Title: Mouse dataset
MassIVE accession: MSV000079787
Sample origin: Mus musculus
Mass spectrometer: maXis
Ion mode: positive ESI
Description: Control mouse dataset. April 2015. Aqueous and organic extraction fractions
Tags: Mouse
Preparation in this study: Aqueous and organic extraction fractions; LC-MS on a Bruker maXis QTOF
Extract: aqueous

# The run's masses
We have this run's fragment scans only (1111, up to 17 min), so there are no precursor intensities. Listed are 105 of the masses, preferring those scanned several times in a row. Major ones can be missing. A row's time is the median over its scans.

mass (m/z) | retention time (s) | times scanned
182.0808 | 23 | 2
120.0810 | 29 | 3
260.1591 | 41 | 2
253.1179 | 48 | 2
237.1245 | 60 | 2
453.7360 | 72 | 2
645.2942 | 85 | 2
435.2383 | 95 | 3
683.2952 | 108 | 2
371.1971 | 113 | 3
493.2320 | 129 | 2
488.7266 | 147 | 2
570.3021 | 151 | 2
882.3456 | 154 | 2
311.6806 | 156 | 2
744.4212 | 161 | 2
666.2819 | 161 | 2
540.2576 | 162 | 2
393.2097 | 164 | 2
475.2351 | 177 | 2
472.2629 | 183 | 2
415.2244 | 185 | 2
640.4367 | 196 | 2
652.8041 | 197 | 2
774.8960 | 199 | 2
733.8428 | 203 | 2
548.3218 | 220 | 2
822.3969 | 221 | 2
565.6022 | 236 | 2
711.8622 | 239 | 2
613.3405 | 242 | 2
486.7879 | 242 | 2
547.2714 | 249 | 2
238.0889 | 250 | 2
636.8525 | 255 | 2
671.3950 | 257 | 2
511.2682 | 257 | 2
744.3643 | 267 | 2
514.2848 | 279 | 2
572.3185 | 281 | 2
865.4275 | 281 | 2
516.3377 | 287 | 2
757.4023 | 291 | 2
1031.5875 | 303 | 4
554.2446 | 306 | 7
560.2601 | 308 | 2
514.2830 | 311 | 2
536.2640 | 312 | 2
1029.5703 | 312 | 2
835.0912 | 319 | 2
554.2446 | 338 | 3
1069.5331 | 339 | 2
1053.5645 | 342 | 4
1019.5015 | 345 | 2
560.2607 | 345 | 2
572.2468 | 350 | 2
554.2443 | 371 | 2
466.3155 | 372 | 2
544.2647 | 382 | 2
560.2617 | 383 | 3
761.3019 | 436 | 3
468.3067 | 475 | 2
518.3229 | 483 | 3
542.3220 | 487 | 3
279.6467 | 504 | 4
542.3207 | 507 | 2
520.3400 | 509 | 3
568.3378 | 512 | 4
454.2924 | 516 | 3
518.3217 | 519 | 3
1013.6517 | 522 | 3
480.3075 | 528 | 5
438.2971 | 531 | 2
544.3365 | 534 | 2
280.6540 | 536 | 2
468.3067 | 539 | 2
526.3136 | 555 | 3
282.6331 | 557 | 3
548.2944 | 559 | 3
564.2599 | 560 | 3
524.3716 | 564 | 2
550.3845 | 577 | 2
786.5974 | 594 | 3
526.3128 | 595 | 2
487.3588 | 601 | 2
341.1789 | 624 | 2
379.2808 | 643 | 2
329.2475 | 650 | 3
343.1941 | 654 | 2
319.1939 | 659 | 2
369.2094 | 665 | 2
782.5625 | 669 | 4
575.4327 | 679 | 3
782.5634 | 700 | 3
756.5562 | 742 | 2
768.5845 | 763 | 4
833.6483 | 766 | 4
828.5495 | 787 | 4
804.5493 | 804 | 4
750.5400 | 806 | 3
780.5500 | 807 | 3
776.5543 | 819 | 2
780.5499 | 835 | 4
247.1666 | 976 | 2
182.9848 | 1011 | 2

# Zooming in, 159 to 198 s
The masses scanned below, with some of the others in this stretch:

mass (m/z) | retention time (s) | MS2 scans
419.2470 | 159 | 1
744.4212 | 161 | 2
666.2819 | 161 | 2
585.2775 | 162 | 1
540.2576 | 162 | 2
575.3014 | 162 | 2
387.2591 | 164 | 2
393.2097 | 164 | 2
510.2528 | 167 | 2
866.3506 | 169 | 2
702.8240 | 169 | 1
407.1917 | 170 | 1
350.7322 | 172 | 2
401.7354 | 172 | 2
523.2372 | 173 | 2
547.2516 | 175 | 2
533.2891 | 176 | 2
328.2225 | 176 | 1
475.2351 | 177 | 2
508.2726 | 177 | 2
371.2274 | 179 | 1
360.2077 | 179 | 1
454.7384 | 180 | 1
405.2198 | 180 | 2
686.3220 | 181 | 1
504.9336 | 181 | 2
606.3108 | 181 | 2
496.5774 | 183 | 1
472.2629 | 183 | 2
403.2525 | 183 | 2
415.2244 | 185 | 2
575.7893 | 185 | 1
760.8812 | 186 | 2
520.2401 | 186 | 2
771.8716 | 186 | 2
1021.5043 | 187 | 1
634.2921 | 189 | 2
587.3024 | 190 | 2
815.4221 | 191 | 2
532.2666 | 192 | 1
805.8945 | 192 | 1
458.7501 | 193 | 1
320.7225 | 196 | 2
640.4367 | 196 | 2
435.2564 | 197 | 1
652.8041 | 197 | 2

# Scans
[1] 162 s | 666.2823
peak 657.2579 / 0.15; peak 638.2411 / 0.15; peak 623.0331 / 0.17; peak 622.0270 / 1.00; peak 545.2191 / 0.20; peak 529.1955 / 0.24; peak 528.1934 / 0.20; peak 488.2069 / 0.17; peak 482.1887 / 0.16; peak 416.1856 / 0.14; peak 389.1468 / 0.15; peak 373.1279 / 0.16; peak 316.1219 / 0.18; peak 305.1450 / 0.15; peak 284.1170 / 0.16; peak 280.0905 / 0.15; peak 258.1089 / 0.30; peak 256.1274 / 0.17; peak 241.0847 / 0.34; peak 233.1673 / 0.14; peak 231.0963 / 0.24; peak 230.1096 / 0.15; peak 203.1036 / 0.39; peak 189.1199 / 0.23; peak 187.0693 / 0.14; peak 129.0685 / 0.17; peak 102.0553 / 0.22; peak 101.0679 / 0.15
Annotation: Fragments with one fitting formula: 129.0685 C10H9+, 102.0553 C4H8NO2+. No confident formula. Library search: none.

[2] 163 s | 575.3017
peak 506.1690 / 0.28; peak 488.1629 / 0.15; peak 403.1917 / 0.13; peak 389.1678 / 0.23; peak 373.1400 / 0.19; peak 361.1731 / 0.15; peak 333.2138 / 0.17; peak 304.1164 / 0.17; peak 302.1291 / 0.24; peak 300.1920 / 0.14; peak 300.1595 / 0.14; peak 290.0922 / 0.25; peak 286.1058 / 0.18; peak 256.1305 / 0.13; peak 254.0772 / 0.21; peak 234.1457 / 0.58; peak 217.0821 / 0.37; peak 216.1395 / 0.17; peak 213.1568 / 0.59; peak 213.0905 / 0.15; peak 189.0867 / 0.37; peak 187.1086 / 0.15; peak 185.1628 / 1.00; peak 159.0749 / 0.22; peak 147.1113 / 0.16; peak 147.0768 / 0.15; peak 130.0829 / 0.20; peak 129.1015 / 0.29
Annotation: Fragments with one fitting formula: 159.0749 C6H11N2O3+, 147.1113 C6H15N2O2+. No confident formula. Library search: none.

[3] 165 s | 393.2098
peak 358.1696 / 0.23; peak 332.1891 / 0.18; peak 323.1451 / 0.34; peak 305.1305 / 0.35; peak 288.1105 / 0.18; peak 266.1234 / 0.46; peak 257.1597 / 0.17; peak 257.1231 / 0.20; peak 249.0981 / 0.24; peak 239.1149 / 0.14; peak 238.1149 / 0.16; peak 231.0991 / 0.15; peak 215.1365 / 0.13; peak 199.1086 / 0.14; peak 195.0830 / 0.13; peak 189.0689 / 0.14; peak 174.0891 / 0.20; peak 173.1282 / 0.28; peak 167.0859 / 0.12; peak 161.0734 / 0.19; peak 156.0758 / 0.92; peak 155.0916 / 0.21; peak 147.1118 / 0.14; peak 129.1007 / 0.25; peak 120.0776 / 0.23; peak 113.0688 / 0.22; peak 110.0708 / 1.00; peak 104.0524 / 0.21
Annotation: Precursor loses H2O + NH3 to 358.1696. No confident formula. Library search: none.

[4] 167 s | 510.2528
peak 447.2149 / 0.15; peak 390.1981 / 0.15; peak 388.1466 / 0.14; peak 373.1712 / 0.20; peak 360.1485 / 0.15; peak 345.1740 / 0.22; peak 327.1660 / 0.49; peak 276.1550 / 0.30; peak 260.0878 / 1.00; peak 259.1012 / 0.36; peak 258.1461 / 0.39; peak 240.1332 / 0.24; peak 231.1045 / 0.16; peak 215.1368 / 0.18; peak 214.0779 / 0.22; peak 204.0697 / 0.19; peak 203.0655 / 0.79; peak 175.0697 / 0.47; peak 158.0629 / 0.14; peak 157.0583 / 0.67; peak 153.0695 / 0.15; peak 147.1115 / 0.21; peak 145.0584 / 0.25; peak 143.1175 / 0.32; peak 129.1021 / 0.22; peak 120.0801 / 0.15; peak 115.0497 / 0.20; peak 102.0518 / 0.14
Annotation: Fragments with one fitting formula: 147.1115 C6H15N2O2+, 143.1175 C7H15N2O+, 120.0801 C8H10N+. Possible markers: 120.0801 (phenylalanine immonium). No confident formula. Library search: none.

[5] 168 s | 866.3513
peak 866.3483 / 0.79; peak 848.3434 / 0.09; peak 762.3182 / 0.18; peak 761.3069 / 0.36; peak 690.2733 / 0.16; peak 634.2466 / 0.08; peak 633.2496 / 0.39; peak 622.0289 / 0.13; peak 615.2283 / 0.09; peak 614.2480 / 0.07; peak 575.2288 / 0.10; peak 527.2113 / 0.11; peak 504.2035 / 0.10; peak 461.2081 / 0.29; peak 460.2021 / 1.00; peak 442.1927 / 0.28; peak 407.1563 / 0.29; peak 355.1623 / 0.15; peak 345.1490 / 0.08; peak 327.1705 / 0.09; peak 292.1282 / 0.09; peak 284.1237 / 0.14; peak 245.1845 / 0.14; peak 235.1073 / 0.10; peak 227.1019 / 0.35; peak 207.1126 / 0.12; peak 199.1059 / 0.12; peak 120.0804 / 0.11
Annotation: Tentative composition C36H52N9O16+.
Annotated peaks: 120.0804 = C8H10N+; 199.1059 = C9H15N2O3+; 207.1126 = C11H15N2O2+; 235.1073 = C12H15N2O3+; 245.1845 = C12H25N2O3+; 761.3069 = C33H45N8O13+; 866.3483 = C36H52N9O16+ precursor

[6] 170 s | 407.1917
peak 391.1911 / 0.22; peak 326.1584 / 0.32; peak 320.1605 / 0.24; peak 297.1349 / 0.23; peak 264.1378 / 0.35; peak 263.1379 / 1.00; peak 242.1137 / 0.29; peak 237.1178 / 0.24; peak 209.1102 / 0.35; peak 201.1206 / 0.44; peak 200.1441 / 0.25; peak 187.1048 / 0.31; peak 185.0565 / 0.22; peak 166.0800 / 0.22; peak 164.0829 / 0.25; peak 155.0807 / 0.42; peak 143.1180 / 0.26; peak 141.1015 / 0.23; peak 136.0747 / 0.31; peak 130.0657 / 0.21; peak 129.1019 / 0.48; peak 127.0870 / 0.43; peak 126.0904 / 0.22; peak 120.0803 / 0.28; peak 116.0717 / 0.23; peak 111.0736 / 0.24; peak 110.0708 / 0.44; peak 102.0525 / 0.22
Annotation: Fragments with one fitting formula: 143.1180 C7H15N2O+, 120.0803 C8H10N+. Possible markers: 120.0803 (phenylalanine immonium). No confident formula. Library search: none.

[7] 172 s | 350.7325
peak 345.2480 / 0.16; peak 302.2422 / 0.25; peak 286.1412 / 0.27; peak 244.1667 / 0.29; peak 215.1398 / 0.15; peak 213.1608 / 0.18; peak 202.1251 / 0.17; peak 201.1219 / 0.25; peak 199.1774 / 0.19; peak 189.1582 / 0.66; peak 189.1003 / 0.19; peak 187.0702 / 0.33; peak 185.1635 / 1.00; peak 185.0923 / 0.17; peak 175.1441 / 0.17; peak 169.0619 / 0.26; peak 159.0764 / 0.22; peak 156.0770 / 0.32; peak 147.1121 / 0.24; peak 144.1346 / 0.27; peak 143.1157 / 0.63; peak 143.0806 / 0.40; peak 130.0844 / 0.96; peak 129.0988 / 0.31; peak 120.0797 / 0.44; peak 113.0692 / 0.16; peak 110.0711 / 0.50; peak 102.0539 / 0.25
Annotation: Fragments with one fitting formula: 120.0797 C8H10N+, 102.0539 C4H8NO2+. Possible markers: 120.0797 (phenylalanine immonium). No confident formula. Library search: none.

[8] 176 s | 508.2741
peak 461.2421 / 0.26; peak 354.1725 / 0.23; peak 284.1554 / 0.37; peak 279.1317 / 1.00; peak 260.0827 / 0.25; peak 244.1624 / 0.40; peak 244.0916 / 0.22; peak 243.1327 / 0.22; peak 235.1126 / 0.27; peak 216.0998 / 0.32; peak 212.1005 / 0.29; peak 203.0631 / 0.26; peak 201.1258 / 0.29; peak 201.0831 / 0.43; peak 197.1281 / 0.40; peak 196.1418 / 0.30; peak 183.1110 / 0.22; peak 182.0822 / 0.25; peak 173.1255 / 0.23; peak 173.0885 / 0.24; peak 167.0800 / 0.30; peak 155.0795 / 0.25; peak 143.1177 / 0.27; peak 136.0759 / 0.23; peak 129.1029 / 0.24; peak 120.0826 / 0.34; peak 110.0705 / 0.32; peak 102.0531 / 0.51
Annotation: Fragments with one fitting formula: 143.1177 C7H15N2O+, 136.0759 C8H10NO+. Possible markers: 136.0759 (tyrosine immonium). No confident formula. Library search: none.

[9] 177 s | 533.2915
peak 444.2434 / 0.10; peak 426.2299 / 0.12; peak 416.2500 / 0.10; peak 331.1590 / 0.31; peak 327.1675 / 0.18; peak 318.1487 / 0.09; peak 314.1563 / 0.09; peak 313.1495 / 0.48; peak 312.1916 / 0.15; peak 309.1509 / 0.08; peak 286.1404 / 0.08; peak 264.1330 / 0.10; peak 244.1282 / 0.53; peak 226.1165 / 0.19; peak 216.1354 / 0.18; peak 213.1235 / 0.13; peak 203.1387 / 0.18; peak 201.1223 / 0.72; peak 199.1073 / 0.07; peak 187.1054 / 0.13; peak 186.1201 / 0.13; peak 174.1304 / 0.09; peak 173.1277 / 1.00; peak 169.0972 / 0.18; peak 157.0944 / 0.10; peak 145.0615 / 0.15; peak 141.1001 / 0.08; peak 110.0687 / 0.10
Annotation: Ion C22H41N6O9+, likely [M+H]+ of C22H40N6O9; structure open.
Annotated peaks: 145.0615 = C8H7N3+•; 169.0972 = C8H13N2O2+; 173.1277 = C8H17N2O2+; 199.1073 = C9H15N2O3+; 201.1223 = C9H17N2O3+; 203.1387 = C9H19N2O3+; 213.1235 = C10H17N2O3+; 226.1165 = C10H16N3O3+; 244.1282 = C10H18N3O4+; 264.1330 = C13H18N3O3+; 318.1487 = C9H24N3O9+; 327.1675 = C19H23N2O3+; 331.1590 = C13H23N4O6+; 416.2500 = C18H34N5O6+; 444.2434 = C19H34N5O7+ (loss of C3H7NO2)

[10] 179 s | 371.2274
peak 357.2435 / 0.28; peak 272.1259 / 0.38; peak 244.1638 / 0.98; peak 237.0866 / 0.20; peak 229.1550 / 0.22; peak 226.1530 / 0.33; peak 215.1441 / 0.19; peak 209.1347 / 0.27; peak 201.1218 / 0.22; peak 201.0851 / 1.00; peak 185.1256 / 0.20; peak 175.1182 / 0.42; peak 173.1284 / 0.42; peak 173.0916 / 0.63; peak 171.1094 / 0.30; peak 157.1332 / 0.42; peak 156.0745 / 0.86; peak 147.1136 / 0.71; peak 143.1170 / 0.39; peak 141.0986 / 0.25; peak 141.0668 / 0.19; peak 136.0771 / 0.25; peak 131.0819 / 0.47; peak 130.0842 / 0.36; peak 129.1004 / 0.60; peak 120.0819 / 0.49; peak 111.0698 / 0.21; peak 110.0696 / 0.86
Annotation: Tentative composition C17H31N4O5+. This spectrum alone may not be enough to confirm it.
Annotated peaks: 110.0696 = C5H8N3+; 143.1170 = C7H15N2O+; 157.1332 = C8H17N2O+; 173.0916 = C7H13N2O3+; 173.1284 = C8H17N2O2+; 175.1182 = C6H15N4O2+; 201.0851 = C8H13N2O4+; 201.1218 = C9H17N2O3+; 226.1530 = C11H20N3O2+; 229.1550 = C11H21N2O3+; 244.1638 = C11H22N3O3+

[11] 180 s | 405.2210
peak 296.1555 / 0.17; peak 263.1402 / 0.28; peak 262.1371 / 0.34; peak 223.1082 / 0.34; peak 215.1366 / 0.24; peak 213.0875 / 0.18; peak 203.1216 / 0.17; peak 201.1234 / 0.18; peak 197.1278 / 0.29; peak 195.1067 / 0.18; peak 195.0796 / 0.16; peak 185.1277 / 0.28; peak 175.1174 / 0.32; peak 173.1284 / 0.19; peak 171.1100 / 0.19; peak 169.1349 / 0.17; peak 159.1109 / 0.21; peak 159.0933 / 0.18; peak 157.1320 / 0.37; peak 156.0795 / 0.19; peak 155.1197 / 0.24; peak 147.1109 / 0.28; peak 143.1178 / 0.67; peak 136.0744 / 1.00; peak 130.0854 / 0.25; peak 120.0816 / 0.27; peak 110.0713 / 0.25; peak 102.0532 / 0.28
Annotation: Fragments with one fitting formula: 156.0795 C11H10N+, 147.1109 C6H15N2O2+, 143.1178 C7H15N2O+, 102.0532 C4H8NO2+. No confident formula. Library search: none.

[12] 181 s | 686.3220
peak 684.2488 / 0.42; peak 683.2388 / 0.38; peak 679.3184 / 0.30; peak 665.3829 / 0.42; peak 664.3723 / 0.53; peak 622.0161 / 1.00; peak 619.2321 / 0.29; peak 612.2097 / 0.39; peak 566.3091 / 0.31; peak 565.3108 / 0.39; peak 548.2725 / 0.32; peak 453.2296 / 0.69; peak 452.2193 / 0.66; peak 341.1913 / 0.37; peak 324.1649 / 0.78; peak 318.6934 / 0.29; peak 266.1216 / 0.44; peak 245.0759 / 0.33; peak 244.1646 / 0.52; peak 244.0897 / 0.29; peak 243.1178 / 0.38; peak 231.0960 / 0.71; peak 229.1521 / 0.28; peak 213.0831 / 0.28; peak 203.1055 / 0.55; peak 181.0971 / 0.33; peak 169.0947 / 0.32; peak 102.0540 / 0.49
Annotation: Fragments with one fitting formula: 102.0540 C4H8NO2+. No confident formula. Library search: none.

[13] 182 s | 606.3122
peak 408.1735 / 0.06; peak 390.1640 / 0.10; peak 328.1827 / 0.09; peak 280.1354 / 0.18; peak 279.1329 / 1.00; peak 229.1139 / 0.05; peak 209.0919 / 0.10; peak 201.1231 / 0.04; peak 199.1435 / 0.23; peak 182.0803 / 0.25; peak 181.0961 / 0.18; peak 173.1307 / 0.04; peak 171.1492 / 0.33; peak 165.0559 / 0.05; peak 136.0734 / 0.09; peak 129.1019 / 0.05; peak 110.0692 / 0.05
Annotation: Ion C29H44N5O9+, likely [M+H]+ of C29H43N5O9; structure open.
Chance of each structure for C29H43N5O9 [M+H]+: 17% CC(C)C(N)C(=O)NC(C(=O)NC(CCC(=O)O)C(=O)N1CCCC1C(=O)NC(Cc1ccc(O)cc1)C(=O)O)C(C)C (in silico); 4% CC(C)CC(NC(=O)C(C)(C)N)C(=O)NC(CCC(=O)O)C(=O)N1CCCC1C(=O)NC(Cc1ccc(O)cc1)C(=O)O (in silico); 79% something else
Annotated peaks: 171.1492 = C9H19N2O+; 173.1307 = C13H17+; 181.0961 = C9H13N2O2+; 182.0803 = C9H12NO3+; 199.1435 = C10H19N2O2+; 201.1231 = C9H17N2O3+; 209.0919 = C10H13N2O3+; 229.1139 = C5H17N4O6+; 279.1329 = C14H19N2O4+; 390.1640 = C19H24N3O6+; 408.1735 = C19H26N3O7+

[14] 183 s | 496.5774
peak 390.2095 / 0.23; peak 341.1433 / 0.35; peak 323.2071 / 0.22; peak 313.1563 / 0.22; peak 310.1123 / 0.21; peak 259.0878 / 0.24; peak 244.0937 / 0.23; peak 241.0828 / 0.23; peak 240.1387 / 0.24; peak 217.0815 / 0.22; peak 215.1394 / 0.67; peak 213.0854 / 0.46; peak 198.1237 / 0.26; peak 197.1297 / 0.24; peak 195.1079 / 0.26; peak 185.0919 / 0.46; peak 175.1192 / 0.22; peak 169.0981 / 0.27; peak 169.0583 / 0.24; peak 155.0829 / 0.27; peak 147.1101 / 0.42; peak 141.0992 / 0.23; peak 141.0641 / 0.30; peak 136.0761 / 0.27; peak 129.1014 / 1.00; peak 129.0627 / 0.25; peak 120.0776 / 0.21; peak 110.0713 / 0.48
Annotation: No confident formula. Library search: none.

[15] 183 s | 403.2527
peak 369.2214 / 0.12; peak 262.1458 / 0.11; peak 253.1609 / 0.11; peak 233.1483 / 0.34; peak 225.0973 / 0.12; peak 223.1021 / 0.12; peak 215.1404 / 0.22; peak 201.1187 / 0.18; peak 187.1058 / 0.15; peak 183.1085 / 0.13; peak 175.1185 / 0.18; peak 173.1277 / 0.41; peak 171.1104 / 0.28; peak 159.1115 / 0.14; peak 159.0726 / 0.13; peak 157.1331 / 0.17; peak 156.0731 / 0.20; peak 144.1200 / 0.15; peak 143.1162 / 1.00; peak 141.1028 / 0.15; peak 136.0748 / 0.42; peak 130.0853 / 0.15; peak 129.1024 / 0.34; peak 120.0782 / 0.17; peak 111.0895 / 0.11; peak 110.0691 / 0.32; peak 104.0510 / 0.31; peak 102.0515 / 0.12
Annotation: Ion C18H35N4O6+, likely [M+H]+ of C18H34N4O6; structure open. A better scan would help confirm this.
Annotated peaks: 130.0853 = C6H12NO2+; 136.0748 = C8H10NO+; 143.1162 = C7H15N2O+; 157.1331 = C8H17N2O+; 159.1115 = C7H15N2O2+; 173.1277 = C8H17N2O2+; 175.1185 = C6H15N4O2+; 183.1085 = C4H15N4O4+; 187.1058 = C8H15N2O3+; 223.1021 = C6H15N4O5+; 225.0973 = C11H15NO4+•; 233.1483 = C10H21N2O4+; 369.2214 = C18H31N3O5+•

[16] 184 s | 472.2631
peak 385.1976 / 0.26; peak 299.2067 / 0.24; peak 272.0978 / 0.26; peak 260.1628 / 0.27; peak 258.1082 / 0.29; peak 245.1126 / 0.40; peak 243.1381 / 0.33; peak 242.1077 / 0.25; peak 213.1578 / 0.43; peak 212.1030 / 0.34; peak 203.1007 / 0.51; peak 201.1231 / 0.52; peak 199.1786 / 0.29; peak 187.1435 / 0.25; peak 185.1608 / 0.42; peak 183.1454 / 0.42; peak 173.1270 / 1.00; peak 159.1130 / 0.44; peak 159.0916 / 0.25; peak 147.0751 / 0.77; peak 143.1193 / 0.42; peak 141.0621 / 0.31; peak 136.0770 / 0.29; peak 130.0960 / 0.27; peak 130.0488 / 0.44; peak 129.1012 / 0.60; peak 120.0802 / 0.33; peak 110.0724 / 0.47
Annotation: Fragments with one fitting formula: 147.0751 C5H11N2O3+, 130.0960 C5H12N3O+, 130.0488 C5H8NO3+, 120.0802 C8H10N+. Possible markers: 120.0802 (phenylalanine immonium). No confident formula. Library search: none.

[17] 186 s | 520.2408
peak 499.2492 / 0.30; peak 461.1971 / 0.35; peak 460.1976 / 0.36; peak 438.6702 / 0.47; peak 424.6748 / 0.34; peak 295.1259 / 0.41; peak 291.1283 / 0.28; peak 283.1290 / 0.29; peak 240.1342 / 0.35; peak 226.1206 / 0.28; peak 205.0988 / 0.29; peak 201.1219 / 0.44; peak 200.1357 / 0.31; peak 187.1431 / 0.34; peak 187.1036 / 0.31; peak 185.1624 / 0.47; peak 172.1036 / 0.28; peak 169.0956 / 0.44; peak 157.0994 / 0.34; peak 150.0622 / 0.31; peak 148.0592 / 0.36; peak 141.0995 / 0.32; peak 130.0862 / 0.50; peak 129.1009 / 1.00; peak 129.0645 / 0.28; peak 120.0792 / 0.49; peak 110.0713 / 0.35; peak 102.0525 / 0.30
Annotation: Fragments with one fitting formula: 130.0862 C6H12NO2+, 129.0645 C5H9N2O2+. No confident formula. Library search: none.

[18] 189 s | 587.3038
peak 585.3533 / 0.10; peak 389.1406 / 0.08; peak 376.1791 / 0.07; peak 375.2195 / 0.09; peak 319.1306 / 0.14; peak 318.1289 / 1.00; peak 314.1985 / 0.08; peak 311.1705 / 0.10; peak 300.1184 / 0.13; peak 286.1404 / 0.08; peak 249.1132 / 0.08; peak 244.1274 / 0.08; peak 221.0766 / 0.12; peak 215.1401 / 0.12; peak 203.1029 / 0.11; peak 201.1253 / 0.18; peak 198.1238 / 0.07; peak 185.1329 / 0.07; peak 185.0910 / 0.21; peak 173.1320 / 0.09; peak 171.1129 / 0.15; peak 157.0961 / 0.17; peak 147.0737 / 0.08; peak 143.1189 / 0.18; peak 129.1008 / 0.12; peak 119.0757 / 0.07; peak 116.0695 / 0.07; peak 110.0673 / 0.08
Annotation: Ion C25H43N6O10+, likely [M+H]+ of C25H42N6O10; structure open. Likely class: Carboxylic acids and derivatives. A better scan would help confirm this.
Annotated peaks: 116.0695 = C5H10NO2+; 157.0961 = C7H13N2O2+; 171.1129 = C8H15N2O2+; 173.1320 = C13H17+; 185.0910 = C8H13N2O3+; 201.1253 = C14H17O+; 215.1401 = C13H17N3+•; 244.1274 = C10H18N3O4+; 300.1184 = C12H18N3O6+; 311.1705 = C14H23N4O4+; 318.1289 = C12H20N3O7+; 376.1791 = C14H26N5O7+

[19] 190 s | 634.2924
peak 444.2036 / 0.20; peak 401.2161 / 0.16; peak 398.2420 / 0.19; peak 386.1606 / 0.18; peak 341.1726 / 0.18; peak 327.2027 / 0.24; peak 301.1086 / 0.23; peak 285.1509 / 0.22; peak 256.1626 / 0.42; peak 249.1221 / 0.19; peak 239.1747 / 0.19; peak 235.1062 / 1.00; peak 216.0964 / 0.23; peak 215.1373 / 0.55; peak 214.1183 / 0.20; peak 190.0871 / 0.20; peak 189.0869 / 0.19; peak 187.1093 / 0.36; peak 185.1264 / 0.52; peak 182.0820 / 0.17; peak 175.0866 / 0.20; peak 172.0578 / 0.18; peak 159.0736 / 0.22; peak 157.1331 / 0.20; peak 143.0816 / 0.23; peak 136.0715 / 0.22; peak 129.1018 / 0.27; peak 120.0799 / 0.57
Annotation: Fragments with one fitting formula: 157.1331 C8H17N2O+, 120.0799 C8H10N+. Possible markers: 120.0799 (phenylalanine immonium). No confident formula. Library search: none.

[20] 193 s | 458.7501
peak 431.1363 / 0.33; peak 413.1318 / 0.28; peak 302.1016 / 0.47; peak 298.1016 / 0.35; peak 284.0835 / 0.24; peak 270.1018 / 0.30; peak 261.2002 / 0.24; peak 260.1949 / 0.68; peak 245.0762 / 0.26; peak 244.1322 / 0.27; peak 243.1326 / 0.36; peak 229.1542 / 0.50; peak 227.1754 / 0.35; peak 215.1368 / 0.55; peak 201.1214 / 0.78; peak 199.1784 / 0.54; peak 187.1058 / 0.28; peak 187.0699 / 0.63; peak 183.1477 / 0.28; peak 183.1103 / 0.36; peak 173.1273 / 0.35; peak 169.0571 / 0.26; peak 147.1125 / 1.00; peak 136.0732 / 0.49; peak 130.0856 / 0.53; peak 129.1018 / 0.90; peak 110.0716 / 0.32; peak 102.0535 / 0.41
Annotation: Fragments with one fitting formula: 102.0535 C4H8NO2+. No confident formula. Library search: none.

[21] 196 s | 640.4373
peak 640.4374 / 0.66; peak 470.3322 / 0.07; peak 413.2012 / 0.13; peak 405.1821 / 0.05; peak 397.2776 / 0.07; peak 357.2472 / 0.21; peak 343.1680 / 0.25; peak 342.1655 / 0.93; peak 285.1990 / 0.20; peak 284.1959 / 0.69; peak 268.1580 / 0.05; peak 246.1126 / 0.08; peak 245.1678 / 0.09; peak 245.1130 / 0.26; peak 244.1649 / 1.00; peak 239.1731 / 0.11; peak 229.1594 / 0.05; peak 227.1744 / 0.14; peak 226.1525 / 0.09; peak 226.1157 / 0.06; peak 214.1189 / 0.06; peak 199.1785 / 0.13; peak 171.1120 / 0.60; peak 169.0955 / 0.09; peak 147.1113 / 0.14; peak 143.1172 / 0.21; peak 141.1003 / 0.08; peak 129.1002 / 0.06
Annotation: Tentative composition C31H58N7O7+.
Annotated peaks: 143.1172 = C7H15N2O+; 147.1113 = C6H15N2O2+; 169.0955 = C8H13N2O2+; 171.1120 = C8H15N2O2+; 199.1785 = C11H23N2O+; 227.1744 = C12H23N2O2+; 239.1731 = C13H23N2O2+; 244.1649 = C11H22N3O3+; 268.1580 = C8H22N5O5+; 284.1959 = C14H26N3O3+; 357.2472 = C17H33N4O4+; 397.2776 = C20H37N4O4+; 413.2012 = C18H29N4O7+; 640.4374 = C31H58N7O7+ precursor

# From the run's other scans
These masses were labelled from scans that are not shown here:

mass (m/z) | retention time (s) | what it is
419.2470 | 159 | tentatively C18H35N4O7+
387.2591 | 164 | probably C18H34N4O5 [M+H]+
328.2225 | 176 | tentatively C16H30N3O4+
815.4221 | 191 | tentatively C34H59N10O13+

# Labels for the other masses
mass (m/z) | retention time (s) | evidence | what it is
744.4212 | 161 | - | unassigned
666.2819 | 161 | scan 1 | unassigned
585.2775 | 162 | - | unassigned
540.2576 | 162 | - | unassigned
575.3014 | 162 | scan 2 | unassigned
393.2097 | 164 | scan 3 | unassigned
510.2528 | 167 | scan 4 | unassigned
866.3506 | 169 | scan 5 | tentatively C36H52N9O16+
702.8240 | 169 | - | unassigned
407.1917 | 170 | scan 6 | unassigned
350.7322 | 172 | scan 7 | unassigned
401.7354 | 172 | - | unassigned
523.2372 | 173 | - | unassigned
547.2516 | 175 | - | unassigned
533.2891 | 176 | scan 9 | probably C22H40N6O9 [M+H]+
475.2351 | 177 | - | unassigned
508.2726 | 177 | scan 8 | unassigned
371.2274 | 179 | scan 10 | tentatively C17H31N4O5+
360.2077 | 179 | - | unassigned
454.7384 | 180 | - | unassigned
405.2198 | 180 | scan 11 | unassigned
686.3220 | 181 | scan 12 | unassigned
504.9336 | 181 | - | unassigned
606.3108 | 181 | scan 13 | probably C29H43N5O9 [M+H]+
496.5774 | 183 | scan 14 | unassigned
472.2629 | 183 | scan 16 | unassigned
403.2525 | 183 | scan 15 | probably C18H34N4O6 [M+H]+
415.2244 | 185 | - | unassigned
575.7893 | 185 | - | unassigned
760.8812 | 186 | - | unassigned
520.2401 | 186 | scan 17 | unassigned
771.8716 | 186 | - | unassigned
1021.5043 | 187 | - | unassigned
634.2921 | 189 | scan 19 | unassigned
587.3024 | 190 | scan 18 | probably C25H42N6O10 [M+H]+
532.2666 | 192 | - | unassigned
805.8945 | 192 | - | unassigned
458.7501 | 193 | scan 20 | unassigned
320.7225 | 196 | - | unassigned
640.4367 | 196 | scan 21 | tentatively C31H58N7O7+
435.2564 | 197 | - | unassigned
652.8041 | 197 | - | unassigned